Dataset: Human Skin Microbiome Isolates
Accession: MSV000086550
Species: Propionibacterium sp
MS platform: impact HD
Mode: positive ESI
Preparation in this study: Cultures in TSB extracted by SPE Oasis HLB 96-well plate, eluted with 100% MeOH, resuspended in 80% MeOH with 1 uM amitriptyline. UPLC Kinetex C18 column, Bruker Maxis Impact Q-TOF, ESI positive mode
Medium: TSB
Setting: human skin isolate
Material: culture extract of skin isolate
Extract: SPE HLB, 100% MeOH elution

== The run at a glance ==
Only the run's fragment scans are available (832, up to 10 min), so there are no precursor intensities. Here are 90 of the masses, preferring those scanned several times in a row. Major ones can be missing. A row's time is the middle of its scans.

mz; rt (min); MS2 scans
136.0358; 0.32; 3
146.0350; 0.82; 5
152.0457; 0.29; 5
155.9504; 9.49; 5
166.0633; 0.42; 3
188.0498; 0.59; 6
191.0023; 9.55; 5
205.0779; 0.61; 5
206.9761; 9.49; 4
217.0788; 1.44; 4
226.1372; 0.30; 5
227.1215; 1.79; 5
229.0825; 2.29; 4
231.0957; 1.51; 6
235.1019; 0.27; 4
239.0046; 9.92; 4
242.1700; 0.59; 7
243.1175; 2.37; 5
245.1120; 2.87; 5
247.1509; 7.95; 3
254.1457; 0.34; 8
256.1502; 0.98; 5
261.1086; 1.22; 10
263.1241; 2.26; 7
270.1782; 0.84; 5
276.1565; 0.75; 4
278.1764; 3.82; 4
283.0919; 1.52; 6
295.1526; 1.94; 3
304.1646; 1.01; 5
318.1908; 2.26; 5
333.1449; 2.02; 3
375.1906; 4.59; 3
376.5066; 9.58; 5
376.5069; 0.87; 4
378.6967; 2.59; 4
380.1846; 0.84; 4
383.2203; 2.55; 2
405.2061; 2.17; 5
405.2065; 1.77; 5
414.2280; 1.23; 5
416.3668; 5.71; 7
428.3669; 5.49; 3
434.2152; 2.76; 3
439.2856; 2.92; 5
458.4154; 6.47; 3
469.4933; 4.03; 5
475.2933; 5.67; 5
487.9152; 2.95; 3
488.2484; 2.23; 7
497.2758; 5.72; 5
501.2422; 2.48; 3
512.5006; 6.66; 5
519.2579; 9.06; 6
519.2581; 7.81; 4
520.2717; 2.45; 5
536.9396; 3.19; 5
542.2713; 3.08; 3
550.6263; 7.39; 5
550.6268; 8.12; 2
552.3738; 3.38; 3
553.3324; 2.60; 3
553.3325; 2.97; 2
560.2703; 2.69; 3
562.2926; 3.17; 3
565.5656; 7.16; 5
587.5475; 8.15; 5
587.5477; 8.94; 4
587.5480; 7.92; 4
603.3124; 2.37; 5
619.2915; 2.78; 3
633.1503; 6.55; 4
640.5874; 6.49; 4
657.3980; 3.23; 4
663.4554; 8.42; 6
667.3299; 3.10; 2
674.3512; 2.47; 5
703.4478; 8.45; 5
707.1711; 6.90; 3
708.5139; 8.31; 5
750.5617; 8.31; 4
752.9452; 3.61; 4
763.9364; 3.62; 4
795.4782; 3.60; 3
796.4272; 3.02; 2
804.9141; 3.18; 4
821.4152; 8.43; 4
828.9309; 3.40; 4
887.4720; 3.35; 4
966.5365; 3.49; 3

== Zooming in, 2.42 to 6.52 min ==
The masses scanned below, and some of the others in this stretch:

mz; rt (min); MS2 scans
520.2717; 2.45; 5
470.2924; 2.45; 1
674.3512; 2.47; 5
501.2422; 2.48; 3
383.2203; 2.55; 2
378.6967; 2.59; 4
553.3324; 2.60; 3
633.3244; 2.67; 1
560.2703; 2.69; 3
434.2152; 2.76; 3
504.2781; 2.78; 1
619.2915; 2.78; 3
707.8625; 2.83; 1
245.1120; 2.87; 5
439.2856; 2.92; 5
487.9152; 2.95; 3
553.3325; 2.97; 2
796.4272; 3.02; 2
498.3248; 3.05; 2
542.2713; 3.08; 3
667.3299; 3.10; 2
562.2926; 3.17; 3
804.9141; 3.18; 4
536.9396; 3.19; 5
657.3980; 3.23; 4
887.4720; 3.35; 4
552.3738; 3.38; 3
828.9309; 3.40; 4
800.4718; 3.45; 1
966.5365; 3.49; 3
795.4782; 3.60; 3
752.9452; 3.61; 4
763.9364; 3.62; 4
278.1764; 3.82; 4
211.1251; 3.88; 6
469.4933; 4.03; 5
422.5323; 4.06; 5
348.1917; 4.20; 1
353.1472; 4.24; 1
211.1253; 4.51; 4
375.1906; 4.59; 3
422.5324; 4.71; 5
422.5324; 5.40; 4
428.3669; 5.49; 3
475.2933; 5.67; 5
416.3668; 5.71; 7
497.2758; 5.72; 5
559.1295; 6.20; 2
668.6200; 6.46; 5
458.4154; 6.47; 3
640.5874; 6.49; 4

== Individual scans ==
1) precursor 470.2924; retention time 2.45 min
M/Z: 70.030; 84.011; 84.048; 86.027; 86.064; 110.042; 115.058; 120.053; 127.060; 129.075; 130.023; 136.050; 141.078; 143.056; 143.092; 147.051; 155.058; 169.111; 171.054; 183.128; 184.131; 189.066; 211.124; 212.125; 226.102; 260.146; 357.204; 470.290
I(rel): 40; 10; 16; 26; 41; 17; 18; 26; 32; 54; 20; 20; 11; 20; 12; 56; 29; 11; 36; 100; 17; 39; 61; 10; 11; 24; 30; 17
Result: No formula scored well. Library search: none.

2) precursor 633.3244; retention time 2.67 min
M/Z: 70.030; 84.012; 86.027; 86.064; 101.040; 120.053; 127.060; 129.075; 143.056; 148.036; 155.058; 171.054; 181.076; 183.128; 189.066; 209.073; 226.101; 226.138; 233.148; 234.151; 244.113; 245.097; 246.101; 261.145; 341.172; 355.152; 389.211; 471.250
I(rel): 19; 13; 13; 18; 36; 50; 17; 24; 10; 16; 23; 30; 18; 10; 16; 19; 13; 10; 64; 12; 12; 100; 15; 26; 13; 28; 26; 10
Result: No formula scored well. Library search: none.

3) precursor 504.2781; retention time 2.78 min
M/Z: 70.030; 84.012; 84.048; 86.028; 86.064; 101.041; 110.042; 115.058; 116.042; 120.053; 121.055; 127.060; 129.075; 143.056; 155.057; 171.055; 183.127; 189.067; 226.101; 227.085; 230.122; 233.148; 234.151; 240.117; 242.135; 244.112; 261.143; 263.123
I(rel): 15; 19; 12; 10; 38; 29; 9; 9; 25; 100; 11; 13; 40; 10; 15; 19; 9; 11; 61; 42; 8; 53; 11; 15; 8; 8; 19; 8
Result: No formula scored well. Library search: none.

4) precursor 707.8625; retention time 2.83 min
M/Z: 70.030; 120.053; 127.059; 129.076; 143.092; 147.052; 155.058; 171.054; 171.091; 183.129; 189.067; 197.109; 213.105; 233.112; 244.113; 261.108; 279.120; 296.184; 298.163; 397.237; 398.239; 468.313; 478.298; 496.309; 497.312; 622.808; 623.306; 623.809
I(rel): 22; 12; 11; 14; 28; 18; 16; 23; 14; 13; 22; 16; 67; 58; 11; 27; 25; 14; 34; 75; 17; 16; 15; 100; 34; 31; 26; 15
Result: Low-mass fragments fit 143.092 C5H11N4O+. No formula scored well. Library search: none.

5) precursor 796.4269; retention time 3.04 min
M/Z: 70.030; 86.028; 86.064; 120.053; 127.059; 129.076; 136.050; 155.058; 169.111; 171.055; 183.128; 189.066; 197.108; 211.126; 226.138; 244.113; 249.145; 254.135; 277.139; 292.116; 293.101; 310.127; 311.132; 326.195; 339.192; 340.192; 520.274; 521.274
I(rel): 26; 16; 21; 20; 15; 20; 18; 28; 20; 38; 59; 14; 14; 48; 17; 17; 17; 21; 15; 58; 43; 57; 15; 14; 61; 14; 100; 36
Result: No formula scored well. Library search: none.

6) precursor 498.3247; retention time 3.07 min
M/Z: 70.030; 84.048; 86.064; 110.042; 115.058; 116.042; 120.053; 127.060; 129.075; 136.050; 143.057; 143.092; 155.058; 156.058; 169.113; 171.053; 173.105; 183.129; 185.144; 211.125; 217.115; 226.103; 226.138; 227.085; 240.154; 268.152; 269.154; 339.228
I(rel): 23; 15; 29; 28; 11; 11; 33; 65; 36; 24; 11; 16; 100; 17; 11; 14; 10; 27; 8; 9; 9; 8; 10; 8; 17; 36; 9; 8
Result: Low-mass fragments fit 143.092 C5H11N4O+, 136.050 C6H6N3O+. No formula scored well. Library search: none.

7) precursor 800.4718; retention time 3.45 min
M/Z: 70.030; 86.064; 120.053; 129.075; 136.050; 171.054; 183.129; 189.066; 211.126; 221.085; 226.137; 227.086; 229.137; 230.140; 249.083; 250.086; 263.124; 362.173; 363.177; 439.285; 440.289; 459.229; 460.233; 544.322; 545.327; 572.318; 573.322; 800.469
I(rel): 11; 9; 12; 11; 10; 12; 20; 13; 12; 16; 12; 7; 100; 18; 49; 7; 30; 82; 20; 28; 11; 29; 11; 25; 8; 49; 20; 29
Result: Low-mass fragments fit 136.050 C6H6N3O+. No formula scored well. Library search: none.

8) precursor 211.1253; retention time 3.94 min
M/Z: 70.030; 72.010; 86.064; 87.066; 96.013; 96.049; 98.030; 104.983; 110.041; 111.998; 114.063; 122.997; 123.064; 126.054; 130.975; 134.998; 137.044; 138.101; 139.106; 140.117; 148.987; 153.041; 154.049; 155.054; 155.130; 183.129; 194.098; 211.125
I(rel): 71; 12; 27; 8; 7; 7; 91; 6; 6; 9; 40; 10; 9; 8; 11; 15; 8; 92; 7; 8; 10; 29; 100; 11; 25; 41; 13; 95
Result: Losses from the precursor: NH3 to 194.098. No formula scored well. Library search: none.

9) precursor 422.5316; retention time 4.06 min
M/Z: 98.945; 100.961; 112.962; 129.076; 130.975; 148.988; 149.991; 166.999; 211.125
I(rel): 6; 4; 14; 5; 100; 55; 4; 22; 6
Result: Likely inorganic or metal-containing ion. (p = 0.80)

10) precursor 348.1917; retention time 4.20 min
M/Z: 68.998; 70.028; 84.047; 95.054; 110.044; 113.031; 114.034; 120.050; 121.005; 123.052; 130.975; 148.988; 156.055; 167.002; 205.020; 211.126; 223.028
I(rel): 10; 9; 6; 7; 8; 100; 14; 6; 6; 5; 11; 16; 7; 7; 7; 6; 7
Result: Tentative composition C18H26N3O4+. This ion alone may not settle the call. Some main peaks are unassigned, so the spectrum may be mixed.

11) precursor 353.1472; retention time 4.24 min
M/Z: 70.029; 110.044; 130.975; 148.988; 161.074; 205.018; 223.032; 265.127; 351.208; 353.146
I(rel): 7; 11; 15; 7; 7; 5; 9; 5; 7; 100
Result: Tentative composition C18H22N2NaO4+. This scan alone may not settle the call.

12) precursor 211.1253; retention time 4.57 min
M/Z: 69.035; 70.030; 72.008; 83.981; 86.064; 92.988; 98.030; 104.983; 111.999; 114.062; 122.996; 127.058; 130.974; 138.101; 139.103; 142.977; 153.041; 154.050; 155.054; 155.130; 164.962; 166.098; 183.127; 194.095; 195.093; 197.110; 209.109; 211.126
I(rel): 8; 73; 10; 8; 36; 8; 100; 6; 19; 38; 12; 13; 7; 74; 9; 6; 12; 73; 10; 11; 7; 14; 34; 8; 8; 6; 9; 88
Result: No formula scored well. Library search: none.

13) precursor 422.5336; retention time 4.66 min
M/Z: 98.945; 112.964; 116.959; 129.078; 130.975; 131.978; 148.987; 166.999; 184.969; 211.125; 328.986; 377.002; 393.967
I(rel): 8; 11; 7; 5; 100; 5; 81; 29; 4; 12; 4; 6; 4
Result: Likely inorganic or metal-containing ion. (p = 0.80)

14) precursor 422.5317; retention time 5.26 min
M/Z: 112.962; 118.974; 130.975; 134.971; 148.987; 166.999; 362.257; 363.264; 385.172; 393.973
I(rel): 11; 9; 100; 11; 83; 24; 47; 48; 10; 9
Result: Likely inorganic or metal-containing ion. (p = 0.80)

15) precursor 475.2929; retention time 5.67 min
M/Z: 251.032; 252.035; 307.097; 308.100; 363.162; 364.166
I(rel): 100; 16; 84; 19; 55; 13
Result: Tentative composition C26H35N8O+. This ion alone may not settle the call. Some main peaks are unassigned, so the spectrum may be mixed.

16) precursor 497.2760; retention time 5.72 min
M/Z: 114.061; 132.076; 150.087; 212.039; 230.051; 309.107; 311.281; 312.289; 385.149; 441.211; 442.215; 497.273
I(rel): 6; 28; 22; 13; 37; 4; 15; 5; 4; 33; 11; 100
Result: Tentative composition C26H34N8NaO+. This scan alone may not settle the call.

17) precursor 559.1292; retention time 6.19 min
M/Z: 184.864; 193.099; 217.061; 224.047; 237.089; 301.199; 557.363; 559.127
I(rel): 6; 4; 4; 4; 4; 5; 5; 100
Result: Tentative composition C26H25ClN6NaO3S+. This scan alone may not settle the call.

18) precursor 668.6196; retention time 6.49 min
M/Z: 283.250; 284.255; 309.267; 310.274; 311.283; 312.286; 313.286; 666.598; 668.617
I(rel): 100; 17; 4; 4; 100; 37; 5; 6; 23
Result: Tentative composition C41H82NO5+. This scan alone may not settle the call. (p = 0.75).
Peak formulas, by exact mass:
  m/z 310.274 C19H36NO2+
  m/z 668.617 C41H82NO5+ (precursor)

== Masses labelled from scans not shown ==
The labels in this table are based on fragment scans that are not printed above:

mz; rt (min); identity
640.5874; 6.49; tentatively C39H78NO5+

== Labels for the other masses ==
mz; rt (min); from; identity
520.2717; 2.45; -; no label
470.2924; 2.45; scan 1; no label
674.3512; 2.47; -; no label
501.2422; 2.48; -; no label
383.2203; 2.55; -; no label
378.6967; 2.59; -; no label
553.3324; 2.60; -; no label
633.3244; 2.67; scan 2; no label
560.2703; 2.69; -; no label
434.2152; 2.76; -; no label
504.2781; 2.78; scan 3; no label
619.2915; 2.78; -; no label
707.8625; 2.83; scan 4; no label
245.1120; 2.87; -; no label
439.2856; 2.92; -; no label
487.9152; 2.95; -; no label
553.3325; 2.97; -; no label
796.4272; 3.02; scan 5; no label
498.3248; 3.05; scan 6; no label
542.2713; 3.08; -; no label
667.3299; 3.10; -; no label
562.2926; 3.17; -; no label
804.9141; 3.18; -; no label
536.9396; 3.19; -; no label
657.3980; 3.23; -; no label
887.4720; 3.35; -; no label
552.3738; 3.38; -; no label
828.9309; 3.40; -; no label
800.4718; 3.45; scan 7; no label
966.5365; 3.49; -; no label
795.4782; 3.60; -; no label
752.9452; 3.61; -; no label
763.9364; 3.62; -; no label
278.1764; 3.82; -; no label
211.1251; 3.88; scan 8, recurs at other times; no label (perhaps background, or a peak's tail)
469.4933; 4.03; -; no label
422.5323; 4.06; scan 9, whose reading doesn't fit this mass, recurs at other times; no label (perhaps background, or a peak's tail)
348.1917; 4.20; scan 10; tentatively C18H26N3O4+ (the spectrum may be mixed)
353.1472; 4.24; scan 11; tentatively C18H22N2NaO4+
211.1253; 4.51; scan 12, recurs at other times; no label (perhaps background, or a peak's tail)
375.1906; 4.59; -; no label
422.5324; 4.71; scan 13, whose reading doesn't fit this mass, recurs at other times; no label (perhaps background, or a peak's tail)
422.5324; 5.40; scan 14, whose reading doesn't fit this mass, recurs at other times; no label (perhaps background, or a peak's tail)
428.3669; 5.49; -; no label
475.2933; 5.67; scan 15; tentatively C26H35N8O+ (the spectrum may be mixed)
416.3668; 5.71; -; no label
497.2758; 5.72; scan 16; tentatively C26H34N8NaO+
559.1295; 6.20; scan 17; tentatively C26H25ClN6NaO3S+
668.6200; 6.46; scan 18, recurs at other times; tentatively C41H82NO5+ (perhaps background, or a peak's tail)
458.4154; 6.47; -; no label